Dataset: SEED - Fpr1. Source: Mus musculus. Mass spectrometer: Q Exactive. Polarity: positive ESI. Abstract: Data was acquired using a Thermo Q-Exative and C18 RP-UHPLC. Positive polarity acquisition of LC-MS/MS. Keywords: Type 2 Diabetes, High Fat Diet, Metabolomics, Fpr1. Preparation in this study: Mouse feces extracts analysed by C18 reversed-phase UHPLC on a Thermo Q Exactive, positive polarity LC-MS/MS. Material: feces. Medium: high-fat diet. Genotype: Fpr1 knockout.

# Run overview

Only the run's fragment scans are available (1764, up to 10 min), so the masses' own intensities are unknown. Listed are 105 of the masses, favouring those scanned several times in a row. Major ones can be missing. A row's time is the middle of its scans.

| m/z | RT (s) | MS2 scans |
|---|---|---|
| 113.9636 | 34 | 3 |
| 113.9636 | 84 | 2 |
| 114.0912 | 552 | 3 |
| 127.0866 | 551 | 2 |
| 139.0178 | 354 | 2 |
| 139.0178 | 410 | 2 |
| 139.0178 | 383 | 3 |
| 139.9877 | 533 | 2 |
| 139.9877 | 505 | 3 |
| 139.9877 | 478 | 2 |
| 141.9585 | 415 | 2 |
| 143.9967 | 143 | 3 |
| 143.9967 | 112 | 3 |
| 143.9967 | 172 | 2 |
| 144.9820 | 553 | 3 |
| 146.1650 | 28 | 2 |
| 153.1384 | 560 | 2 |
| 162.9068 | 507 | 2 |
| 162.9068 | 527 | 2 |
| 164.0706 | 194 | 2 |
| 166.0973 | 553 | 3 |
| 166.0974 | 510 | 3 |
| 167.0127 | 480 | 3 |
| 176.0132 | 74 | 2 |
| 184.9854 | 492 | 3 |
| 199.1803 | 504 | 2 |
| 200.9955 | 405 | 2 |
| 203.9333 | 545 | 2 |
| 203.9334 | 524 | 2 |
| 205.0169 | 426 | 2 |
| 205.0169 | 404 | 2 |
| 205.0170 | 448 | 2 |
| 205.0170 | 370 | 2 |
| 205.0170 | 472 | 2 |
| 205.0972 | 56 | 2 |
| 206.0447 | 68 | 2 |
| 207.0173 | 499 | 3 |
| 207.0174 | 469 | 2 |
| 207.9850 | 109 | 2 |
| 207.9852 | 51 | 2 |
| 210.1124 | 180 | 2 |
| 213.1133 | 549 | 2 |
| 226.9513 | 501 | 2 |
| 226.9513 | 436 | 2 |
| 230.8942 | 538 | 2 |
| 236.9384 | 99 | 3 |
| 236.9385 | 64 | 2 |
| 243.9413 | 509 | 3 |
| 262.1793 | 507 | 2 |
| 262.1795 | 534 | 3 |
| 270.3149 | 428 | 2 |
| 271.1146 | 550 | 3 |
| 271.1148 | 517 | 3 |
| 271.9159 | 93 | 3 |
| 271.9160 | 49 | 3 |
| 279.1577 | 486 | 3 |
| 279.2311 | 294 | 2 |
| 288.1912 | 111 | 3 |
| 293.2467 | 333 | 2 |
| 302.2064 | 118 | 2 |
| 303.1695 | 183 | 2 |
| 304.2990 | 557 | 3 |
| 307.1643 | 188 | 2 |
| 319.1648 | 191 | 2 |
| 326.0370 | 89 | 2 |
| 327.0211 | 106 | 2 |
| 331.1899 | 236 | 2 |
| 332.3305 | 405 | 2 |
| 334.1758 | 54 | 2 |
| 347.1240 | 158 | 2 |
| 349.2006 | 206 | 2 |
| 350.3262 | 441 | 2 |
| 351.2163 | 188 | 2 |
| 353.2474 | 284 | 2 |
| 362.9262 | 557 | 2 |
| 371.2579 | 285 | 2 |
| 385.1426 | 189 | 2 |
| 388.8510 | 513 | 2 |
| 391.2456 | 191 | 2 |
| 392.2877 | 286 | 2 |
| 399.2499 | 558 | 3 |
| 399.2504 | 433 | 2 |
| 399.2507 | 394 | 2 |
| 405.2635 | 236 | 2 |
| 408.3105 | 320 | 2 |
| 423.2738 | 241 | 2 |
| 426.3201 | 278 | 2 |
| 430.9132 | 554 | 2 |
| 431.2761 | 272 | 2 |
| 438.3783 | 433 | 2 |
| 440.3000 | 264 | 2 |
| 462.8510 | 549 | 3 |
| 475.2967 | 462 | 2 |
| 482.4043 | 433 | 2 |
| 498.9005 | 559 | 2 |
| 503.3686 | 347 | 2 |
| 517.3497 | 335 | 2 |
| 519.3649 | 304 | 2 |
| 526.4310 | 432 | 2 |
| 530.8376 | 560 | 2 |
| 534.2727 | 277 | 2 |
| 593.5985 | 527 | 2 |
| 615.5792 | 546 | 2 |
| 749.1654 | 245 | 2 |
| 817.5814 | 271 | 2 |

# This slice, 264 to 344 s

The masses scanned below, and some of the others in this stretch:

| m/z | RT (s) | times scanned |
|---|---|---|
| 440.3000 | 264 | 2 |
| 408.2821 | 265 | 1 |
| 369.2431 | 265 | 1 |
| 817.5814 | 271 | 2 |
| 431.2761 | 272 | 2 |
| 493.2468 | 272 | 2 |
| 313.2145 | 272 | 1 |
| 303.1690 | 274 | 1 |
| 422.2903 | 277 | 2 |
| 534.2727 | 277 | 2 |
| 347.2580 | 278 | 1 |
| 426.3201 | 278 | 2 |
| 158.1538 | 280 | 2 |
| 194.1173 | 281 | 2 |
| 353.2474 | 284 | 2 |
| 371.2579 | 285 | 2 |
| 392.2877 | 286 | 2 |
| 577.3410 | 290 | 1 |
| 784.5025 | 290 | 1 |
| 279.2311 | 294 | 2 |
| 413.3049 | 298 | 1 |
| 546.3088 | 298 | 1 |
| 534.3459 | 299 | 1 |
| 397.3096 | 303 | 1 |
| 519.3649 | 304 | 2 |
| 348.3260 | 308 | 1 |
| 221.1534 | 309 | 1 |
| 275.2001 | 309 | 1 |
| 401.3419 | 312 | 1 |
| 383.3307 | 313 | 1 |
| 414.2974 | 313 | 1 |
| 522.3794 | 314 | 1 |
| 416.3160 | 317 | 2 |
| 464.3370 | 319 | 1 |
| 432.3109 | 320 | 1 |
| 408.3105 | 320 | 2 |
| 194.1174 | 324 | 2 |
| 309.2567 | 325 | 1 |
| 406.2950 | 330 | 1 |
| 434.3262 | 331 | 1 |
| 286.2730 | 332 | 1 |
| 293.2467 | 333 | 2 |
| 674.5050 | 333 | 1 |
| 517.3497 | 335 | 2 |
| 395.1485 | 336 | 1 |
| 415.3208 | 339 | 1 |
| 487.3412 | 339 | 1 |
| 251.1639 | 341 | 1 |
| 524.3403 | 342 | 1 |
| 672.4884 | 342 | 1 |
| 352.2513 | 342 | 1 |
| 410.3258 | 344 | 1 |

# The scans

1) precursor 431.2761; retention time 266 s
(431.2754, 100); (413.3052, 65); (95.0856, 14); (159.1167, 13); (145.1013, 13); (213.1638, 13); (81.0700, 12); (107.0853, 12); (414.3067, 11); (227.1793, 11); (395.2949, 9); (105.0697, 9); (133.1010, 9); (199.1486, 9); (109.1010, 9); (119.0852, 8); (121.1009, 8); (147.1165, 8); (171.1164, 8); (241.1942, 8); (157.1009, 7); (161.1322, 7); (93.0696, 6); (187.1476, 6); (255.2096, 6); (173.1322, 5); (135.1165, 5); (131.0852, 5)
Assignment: Likely formula C24H40O5 ([M+Na]+, ion C24H40NaO5+). Class: Steroids and steroid derivatives.
Peak assignments:
81.0700 C6H9+
93.0696 C7H9+
95.0856 C7H11+
105.0697 C8H9+
107.0853 C8H11+
109.1010 C8H13+
119.0852 C9H11+
121.1009 C9H13+
131.0852 C10H11+
133.1010 C10H13+
135.1165 C10H15+
145.1013 C11H13+
147.1165 C11H15+
157.1009 C12H13+
159.1167 C12H15+
161.1322 C12H17+
171.1164 C13H15+
173.1322 C13H17+
187.1476 C14H19+
199.1486 C15H19+
213.1638 C16H21+
227.1793 C17H23+
241.1942 C18H25+
255.2096 C19H27+
431.2754 C24H40NaO5+ precursor
Candidates for C24H40O5 [M+Na]+, with the chance of each:
cholic acid, CC(CCC(=O)O)C1CCC2C3C(O)CC4CC(O)CCC4(C)C3CC(O)C12C, p=23%
CC(C(=O)OCCO)C1CCC2C3C(O)CC4CC(O)CCC4(C)C3CCC12C, p=5%
3alpha,11beta,12beta-Trihydroxy-5beta-cholan-24-oic Acid, CC(CCC(=O)O)C1CCC2C3CCC4CC(O)CCC4(C)C3C(O)C(O)C12C, p=4%
6a,12a-Dihydroxylithocholic acid, CC(CCC(=O)O)C1CCC2C3CC(O)C4CC(O)CCC4(C)C3CC(O)C12C, p=4%
1,3,12-Trihydroxycholan-24-oic acid, CC(CCC(=O)O)C1CCC2C3CCC4CC(O)CC(O)C4(C)C3CC(O)C12C, p=3%
none of these, p=61%

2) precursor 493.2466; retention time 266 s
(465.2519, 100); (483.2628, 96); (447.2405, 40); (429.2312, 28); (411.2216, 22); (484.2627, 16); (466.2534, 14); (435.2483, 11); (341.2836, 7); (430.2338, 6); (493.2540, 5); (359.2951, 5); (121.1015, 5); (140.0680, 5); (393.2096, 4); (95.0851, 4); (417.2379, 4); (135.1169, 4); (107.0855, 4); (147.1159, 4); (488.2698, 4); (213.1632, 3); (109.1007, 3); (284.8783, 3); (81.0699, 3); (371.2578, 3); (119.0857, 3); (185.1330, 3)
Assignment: Neutral losses: CO to 465.2519, CH2O2 to 447.2405, CH2O2 + H2O to 429.2312. No formula scored well. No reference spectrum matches.

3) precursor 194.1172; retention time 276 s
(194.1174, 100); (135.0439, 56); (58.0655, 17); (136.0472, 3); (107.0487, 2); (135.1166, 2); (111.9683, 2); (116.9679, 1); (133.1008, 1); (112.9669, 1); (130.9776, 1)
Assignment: [M]+ of C11H16NO2; best candidate, uncertain: (4-carboxyphenyl)methyl-trimethylazanium, C[N+](C)(C)Cc1ccc(C(=O)O)cc1.
Peak assignments:
58.0655 C3H8N+
107.0487 C7H7O+ loss of C4H9NO
135.0439 C8H7O2+ loss of C3H9N
194.1174 C11H16NO2+ precursor
Candidates for C11H16NO2 [M]+, with the chance of each:
(4-carboxyphenyl)methyl-trimethylazanium, C[N+](C)(C)Cc1ccc(C(=O)O)cc1, p=58%
(3-carboxyphenyl)methyl-trimethylazanium, C[N+](C)(C)Cc1cccc(C(=O)O)c1, p=6%
none of these, p=36%

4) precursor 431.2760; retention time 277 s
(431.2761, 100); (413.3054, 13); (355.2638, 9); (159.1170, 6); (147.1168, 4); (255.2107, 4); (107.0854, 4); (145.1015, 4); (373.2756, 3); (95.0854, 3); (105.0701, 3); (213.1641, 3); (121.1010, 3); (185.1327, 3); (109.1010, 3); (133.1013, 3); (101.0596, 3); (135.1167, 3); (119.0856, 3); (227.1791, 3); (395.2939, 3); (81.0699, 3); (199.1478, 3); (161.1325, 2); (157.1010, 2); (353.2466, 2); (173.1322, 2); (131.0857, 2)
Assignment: Likely formula C24H40O5 ([M+Na]+, ion C24H40NaO5+). Class: Steroids and steroid derivatives.
Peak assignments:
81.0699 C6H9+
95.0854 C7H11+
101.0596 C5H9O2+
105.0701 C8H9+
107.0854 C8H11+
109.1010 C8H13+
119.0856 C9H11+
121.1010 C9H13+
131.0857 C10H11+
133.1013 C10H13+
135.1167 C10H15+
145.1015 C11H13+
147.1168 C11H15+
157.1010 C12H13+
159.1170 C12H15+
161.1325 C12H17+
173.1322 C13H17+
185.1327 C14H17+
199.1478 C15H19+
213.1641 C16H21+
227.1791 C17H23+
255.2107 C19H27+
355.2638 C24H35O2+
431.2761 C24H40NaO5+ precursor
Candidates for C24H40O5 [M+Na]+, with the chance of each:
cholic acid, CC(CCC(=O)O)C1CCC2C3C(O)CC4CC(O)CCC4(C)C3CC(O)C12C, p=22%
CC(C(=O)OCCO)C1CCC2C3C(O)CC4CC(O)CCC4(C)C3CCC12C, p=5%
3alpha,11beta,12beta-Trihydroxy-5beta-cholan-24-oic Acid, CC(CCC(=O)O)C1CCC2C3CCC4CC(O)CCC4(C)C3C(O)C(O)C12C, p=4%
6a,12a-Dihydroxylithocholic acid, CC(CCC(=O)O)C1CCC2C3CC(O)C4CC(O)CCC4(C)C3CC(O)C12C, p=4%
1,3,12-Trihydroxycholan-24-oic acid, CC(CCC(=O)O)C1CCC2C3CCC4CC(O)CC(O)C4(C)C3CC(O)C12C, p=3%
none of these, p=62%

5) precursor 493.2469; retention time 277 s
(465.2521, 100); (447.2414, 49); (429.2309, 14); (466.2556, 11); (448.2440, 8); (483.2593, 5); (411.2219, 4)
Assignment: Neutral losses: CO to 465.2521, CH2O2 to 447.2414, CH2O2 + H2O to 429.2309. No formula scored well. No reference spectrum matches.

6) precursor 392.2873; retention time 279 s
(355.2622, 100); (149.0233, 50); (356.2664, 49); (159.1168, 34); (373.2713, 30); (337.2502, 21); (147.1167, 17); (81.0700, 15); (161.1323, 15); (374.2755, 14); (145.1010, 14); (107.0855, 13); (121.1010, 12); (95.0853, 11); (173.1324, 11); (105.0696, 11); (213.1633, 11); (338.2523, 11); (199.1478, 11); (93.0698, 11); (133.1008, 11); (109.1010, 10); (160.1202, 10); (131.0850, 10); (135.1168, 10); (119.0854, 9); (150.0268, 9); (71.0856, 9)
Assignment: Likely formula C24H38O4 ([M+H]+, ion C24H39O4+). Class: Steroids and steroid derivatives. The selected precursor is its M+1 isotope peak.

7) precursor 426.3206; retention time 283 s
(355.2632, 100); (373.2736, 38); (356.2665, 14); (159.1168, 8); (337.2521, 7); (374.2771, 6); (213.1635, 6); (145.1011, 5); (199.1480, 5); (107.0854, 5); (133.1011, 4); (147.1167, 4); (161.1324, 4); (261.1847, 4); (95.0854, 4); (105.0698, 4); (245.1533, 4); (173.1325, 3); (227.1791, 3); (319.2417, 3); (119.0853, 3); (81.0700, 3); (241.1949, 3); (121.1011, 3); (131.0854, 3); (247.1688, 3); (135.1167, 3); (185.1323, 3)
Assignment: Likely Muricholic acid, CC(CCC(=O)O)C1CCC2C3C(O)C(O)C4CC(O)CCC4(C)C3CCC12C (C24H40O5, [M+NH4]+). Class: Steroids and steroid derivatives.
Peak assignments:
107.0854 C8H11+
133.1011 C10H13+
145.1011 C11H13+
147.1167 C11H15+
159.1168 C12H15+
199.1480 C15H19+
213.1635 C16H21+
337.2521 C24H33O+
355.2632 C24H35O2+
373.2736 C24H37O3+ loss of 2 H2O + NH3
Candidates for C24H40O5 [M+NH4]+, with the chance of each:
Muricholic acid, CC(CCC(=O)O)C1CCC2C3C(O)C(O)C4CC(O)CCC4(C)C3CCC12C, p=72%
CC(CCC(=O)O)C1CCC2C3C(O)CC4CC(O)CCC4(C)C3C(O)CC12C, p=5%
none of these, p=23%

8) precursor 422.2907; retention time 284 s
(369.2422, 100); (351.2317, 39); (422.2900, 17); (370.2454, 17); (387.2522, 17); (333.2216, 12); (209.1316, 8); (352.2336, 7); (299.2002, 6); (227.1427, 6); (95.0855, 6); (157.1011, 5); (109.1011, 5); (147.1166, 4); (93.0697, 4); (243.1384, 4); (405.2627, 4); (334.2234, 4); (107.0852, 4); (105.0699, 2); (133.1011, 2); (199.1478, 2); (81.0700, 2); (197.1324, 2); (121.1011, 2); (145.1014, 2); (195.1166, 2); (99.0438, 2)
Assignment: [M+NH4]+ of C24H36O5; a weak lead is 3a-7,12-diketo-cholanic-acid, CC(CCC(=O)O)C1CCC2C3C(=O)CC4CC(O)CCC4(C)C3CC(=O)C12C or something close to it. Class: Steroids and steroid derivatives.
Peak assignments:
93.0697 C7H9+
95.0855 C7H11+
109.1011 C8H13+
147.1166 C11H15+
157.1011 C12H13+
209.1316 C16H17+
227.1427 C16H19O+
333.2216 C24H29O+
351.2317 C24H31O2+
369.2422 C24H33O3+ loss of 2 H2O + NH3
387.2522 C24H35O4+ loss of H2O + NH3
422.2900 C24H40NO5+ precursor
Candidates for C24H36O5 [M+NH4]+, with the chance of each:
3a-7,12-diketo-cholanic-acid, CC(CCC(=O)O)C1CCC2C3C(=O)CC4CC(O)CCC4(C)C3CC(=O)C12C, p=45%
none of these, p=55%

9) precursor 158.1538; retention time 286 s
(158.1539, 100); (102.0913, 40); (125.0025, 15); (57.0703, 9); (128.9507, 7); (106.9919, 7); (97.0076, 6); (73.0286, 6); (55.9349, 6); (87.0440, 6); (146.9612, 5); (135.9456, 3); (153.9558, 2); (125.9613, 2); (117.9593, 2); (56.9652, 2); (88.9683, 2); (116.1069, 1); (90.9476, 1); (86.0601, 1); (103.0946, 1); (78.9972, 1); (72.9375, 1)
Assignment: Likely formula C9H19NO ([M+H]+, ion C9H20NO+).

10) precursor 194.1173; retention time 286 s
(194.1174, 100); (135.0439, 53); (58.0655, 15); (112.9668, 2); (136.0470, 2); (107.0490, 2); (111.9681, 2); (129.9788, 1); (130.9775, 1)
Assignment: [M]+ of C11H16NO2; best candidate, uncertain: (4-carboxyphenyl)methyl-trimethylazanium, C[N+](C)(C)Cc1ccc(C(=O)O)cc1.
Peak assignments:
58.0655 C3H8N+
135.0439 C8H7O2+ loss of C3H9N
194.1174 C11H16NO2+ precursor
Candidates for C11H16NO2 [M]+, with the chance of each:
(4-carboxyphenyl)methyl-trimethylazanium, C[N+](C)(C)Cc1ccc(C(=O)O)cc1, p=58%
(3-carboxyphenyl)methyl-trimethylazanium, C[N+](C)(C)Cc1cccc(C(=O)O)c1, p=6%
none of these, p=36%

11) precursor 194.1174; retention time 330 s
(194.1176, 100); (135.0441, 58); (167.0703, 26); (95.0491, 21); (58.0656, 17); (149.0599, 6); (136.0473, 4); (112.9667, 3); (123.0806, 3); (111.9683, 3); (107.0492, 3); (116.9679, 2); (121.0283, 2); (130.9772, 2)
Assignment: Ion formula C11H16NO2+; adduct and structure open.
Peak assignments:
58.0656 C3H8N+
95.0491 C6H7O+ loss of C5H9NO
107.0492 C7H7O+ loss of C4H9NO
123.0806 C8H11O+ loss of C3H5NO
135.0441 C8H7O2+ loss of C3H9N
149.0599 C9H9O2+ loss of C2H7N
194.1176 C11H16NO2+ precursor

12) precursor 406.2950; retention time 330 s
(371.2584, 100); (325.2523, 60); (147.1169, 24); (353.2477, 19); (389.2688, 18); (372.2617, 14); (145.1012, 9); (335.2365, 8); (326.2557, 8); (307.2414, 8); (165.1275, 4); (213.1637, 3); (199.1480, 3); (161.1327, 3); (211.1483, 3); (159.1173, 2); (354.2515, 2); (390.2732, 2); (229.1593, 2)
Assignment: Ion formula C24H40NO4+; adduct and structure open. Class: Steroids and steroid derivatives.
Peak assignments:
145.1012 C11H13+
147.1169 C11H15+
165.1275 C11H17O+
307.2414 C23H31+
325.2523 C23H33O+
335.2365 C24H31O+
353.2477 C24H33O2+ loss of 2 H2O + NH3
371.2584 C24H35O3+ loss of H2O + NH3
389.2688 C24H37O4+ loss of NH3

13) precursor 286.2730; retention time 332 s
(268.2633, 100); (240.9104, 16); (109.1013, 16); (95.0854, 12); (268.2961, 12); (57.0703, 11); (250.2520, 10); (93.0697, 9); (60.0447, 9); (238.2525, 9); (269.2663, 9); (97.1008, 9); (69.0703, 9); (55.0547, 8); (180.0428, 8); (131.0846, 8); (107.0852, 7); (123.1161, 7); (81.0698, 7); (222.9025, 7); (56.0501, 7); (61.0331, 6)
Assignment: Likely formula C17H35NO2 ([M+H]+, ion C17H36NO2+).
Peak assignments:
55.0547 C4H7+
56.0501 C3H6N+
57.0703 C4H9+
60.0447 C2H6NO+
69.0703 C5H9+
81.0698 C6H9+
93.0697 C7H9+
95.0854 C7H11+
97.1008 C7H13+
107.0852 C8H11+
109.1013 C8H13+
123.1161 C9H15+
238.2525 C16H32N+ loss of CH4O2
250.2520 C17H32N+ loss of 2 H2O
268.2633 C17H34NO+ loss of H2O

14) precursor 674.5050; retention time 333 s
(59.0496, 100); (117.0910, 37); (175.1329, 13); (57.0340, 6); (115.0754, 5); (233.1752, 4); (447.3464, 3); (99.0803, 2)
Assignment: Best structure, with high confidence: PPG (11), CC(O)COC(C)COC(C)COC(C)COC(C)COC(C)COC(C)COC(C)COC(C)COC(C)COC(C)CO (C33H68O12, [M+NH4]+). Class: Organooxygen compounds.
Peak assignments:
57.0340 C3H5O+
59.0496 C3H7O+
115.0754 C6H11O2+
117.0910 C6H13O2+
175.1329 C9H19O3+
Candidates for C33H68O12 [M+NH4]+, with the chance of each:
PPG (11), CC(O)COC(C)COC(C)COC(C)COC(C)COC(C)COC(C)COC(C)COC(C)COC(C)COC(C)CO, p=94%
none of these, p=6%

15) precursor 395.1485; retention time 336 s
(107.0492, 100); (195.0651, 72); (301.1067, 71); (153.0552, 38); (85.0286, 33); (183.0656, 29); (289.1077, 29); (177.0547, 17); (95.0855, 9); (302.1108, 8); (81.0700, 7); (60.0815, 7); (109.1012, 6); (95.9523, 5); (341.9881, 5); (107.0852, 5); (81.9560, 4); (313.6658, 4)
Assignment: Likely formula C23H22O6 ([M+H]+, ion C23H23O6+). Class: Diarylheptanoids.
Peak assignments:
81.0700 C6H9+
85.0286 C4H5O2+
95.0855 C7H11+
107.0492 C7H7O+
107.0852 C8H11+
109.1012 C8H13+
153.0552 C8H9O3+
177.0547 C10H9O3+
183.0656 C9H11O4+
195.0651 C10H11O4+
289.1077 C16H17O5+
301.1067 C17H17O5+ loss of C6H6O
Candidates for C23H22O6 [M+H]+, with the chance of each:
COc1cc(O)c(Cc2ccccc2O)c(O)c1C(=O)CCc1ccc(O)cc1, p=47%
none of these, p=53%

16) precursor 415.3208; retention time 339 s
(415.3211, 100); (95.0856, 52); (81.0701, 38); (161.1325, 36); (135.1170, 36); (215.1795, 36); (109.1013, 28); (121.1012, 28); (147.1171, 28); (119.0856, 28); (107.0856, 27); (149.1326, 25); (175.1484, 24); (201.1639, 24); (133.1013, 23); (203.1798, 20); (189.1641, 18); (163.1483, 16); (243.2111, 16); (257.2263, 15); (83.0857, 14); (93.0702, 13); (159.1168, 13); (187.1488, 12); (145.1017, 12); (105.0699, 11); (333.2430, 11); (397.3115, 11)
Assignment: Ion formula C27H43O3+; adduct and structure open. Class: Steroids and steroid derivatives.
Peak assignments:
81.0701 C6H9+
83.0857 C6H11+
93.0702 C7H9+
95.0856 C7H11+
105.0699 C8H9+
107.0856 C8H11+
109.1013 C8H13+
119.0856 C9H11+
121.1012 C9H13+
133.1013 C10H13+
135.1170 C10H15+
145.1017 C11H13+
147.1171 C11H15+
149.1326 C11H17+
159.1168 C12H15+
161.1325 C12H17+
163.1483 C12H19+
175.1484 C13H19+
187.1488 C14H19+
189.1641 C14H21+
201.1639 C15H21+
203.1798 C15H23+
215.1795 C16H23+
243.2111 C18H27+
257.2263 C19H29+
333.2430 C21H33O3+ loss of C6H10
397.3115 C27H41O2+ loss of H2O
415.3211 C27H43O3+ precursor

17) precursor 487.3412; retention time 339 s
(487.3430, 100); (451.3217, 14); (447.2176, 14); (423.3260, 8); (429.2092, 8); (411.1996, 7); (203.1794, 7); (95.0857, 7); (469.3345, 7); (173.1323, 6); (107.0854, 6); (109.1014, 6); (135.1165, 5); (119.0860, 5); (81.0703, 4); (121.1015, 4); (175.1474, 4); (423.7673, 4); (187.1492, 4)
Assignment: Ion formula C30H47O5+; adduct and structure open.
Peak assignments:
81.0703 C6H9+
95.0857 C7H11+
107.0854 C8H11+
109.1014 C8H13+
119.0860 C9H11+
121.1015 C9H13+
135.1165 C10H15+
173.1323 C13H17+
175.1474 C13H19+
203.1794 C15H23+
423.3260 C29H43O2+ loss of CH2O2 + H2O
451.3217 C30H43O3+ loss of 2 H2O
487.3430 C30H47O5+ precursor
Candidates for C30H46O5 [M+H]+, with the chance of each:
Quillaic acid, CC1(C)CCC2(C(=O)O)C(O)CC3(C)C(=CCC4C5(C)CCC(O)C(C)(C=O)C5CCC43C)C2C1, p=34%
CC1(C)CCC2(C(=O)O)C(O)CC3(C)C(C(=O)C=C4C5(C)CCC(O)C(C)(C)C5CCC43C)C2C1, p=14%
CC1(C(=O)O)CCC2(C)CCC3(C)C4CCC5C(=CC(=O)C(O)C5(C)CO)C4(C)CCC3(C)C2C1, p=8%
none of these, p=44%

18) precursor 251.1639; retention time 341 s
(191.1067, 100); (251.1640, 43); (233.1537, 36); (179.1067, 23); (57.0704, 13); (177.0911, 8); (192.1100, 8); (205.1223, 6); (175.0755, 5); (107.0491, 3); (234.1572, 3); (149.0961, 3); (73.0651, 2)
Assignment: Likely formula C15H22O3 ([M+H]+, ion C15H23O3+).
Peak assignments:
57.0704 C4H9+
177.0911 C11H13O2+ loss of C4H10O
179.1067 C11H15O2+ loss of C4H8O
191.1067 C12H15O2+ loss of C3H8O
205.1223 C13H17O2+ loss of C2H6O
233.1537 C15H21O2+ loss of H2O
251.1640 C15H23O3+ precursor

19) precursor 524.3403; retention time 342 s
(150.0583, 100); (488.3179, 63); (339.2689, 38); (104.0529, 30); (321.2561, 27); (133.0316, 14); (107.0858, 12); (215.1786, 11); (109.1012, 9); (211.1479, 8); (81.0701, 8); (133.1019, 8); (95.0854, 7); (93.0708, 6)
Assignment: Likely formula C29H49NO5S ([M+H]+, ion C29H50NO5S+). Class: Steroids and steroid derivatives.
Peak assignments:
81.0701 C6H9+
93.0708 C7H9+
95.0854 C7H11+
104.0529 C4H10NS+
107.0858 C8H11+
109.1012 C8H13+
133.0316 C5H9O2S+
133.1019 C10H13+
150.0583 C5H12NO2S+
211.1479 C16H19+
215.1786 C16H23+
339.2689 C24H35O+
488.3179 C29H46NO3S+ loss of 2 H2O
Candidates for C29H49NO5S [M+H]+, with the chance of each:
Met-DCA, CSCCC(NC(=O)CCC(C)C1CCC2C3CCC4CC(O)CCC4(C)C3CC(O)C12C)C(=O)O, p=22%
none of these, p=78%

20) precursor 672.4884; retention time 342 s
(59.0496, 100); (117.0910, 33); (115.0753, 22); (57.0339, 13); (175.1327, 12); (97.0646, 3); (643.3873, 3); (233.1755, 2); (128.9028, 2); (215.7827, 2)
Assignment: Likely formula C33H66O12 ([M+NH4]+, ion C33H70NO12+). Class: Organooxygen compounds.
Peak assignments:
57.0339 C3H5O+
59.0496 C3H7O+
115.0753 C6H11O2+
117.0910 C6H13O2+
175.1327 C9H19O3+
Candidates for C33H66O12 [M+NH4]+, with the chance of each:
CC(O)COC(C)COC(C)COC(C)COC(C)COC(C)COC(C)COC(C)COC(C)COC(C)COCC1CO1 (in silico), p=8%
CC(CO)OCC(C)OCC(C)OCC(C)OCC(C)OCC(C)OCC(C)OCC(C)OCC(C)OCC(C)OCC1CO1 (in silico), p=3%
none of these, p=89%

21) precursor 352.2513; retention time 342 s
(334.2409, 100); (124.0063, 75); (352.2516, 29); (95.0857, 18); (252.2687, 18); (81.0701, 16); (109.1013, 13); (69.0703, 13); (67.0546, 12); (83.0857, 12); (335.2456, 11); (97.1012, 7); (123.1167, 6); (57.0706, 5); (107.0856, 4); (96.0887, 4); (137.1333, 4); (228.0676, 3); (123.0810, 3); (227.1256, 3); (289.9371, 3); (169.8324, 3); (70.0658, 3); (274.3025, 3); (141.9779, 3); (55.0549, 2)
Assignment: Likely formula C17H37NO4S ([M+H]+, ion C17H38NO4S+). Class: Organic sulfonic acids and derivatives.
Peak assignments:
57.0706 C4H9+
67.0546 C5H7+
69.0703 C5H9+
81.0701 C6H9+
83.0857 C6H11+
95.0857 C7H11+
97.1012 C7H13+
107.0856 C8H11+
109.1013 C8H13+
123.1167 C9H15+
124.0063 C2H6NO3S+
137.1333 C10H17+
252.2687 C17H34N+
334.2409 C17H36NO3S+ loss of H2O
352.2516 C17H38NO4S+ precursor

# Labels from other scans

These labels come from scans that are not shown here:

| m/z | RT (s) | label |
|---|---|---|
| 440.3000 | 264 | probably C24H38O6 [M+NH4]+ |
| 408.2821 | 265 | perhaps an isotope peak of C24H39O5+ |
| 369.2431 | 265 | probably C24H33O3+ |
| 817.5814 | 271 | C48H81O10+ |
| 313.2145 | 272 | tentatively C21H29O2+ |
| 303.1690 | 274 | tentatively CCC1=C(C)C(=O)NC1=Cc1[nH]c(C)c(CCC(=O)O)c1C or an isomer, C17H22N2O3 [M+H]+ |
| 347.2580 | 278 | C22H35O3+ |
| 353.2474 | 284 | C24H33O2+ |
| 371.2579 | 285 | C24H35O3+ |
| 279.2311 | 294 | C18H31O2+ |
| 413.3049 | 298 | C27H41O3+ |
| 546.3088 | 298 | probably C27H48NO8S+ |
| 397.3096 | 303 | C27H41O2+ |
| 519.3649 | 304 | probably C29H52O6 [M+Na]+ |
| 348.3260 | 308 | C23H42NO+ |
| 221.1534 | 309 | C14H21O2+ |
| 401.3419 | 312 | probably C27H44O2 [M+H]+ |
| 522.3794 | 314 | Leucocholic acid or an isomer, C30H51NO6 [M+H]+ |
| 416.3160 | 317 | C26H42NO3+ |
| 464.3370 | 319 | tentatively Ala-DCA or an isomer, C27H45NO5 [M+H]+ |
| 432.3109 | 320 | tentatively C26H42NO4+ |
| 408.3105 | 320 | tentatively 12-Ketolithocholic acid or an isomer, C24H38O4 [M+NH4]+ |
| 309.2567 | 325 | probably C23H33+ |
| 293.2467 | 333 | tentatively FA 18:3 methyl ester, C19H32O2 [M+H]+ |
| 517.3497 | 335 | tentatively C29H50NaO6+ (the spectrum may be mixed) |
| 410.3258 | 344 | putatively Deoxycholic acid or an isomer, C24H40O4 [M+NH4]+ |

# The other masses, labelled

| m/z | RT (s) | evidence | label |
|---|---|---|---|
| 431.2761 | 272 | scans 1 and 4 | probably C24H40O5 [M+Na]+ |
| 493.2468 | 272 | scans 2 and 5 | unlabelled |
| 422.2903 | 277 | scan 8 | tentatively 3a-7,12-diketo-cholanic-acid or an isomer, C24H36O5 [M+NH4]+ |
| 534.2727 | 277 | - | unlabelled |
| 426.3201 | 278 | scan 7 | likely Muricholic acid, C24H40O5 [M+NH4]+ |
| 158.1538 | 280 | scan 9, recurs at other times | probably C9H19NO [M+H]+ (perhaps background, or a peak's tail) |
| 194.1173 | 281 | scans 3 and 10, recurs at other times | tentatively (4-carboxyphenyl)methyl-trimethylazanium, C11H16NO2 [M]+, usually a lab contaminant (perhaps background, or a peak's tail) |
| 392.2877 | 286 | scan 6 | perhaps an isotope peak of C24H39O4+ |
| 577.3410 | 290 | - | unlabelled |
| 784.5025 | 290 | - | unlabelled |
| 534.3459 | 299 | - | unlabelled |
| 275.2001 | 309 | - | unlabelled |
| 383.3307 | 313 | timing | probably [M+H-H2O]+ of the molecule that gives 401.3419 (C27H44O2) |
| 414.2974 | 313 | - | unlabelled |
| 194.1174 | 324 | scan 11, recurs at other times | C11H16NO2+ (perhaps background, or a peak's tail) |
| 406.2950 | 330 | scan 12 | C24H40NO4+ |
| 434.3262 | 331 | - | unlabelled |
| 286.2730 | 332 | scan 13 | probably C17H35NO2 [M+H]+ |
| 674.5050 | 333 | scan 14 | PPG (11), C33H68O12 [M+NH4]+, usually a lab contaminant |
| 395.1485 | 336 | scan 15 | probably C23H22O6 [M+H]+ |
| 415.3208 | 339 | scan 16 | C27H43O3+ |
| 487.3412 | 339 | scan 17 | C30H47O5+ |
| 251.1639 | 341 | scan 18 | probably C15H22O3 [M+H]+ |
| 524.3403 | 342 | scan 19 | probably C29H49NO5S [M+H]+ |
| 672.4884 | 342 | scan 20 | probably C33H66O12 [M+NH4]+ |
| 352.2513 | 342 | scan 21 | probably C17H37NO4S [M+H]+ |

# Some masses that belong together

- At 312 s, 2 masses probably come from one molecule, C27H44O2: 401.3419 [M+H]+ and 383.3307 [M+H-H2O]+.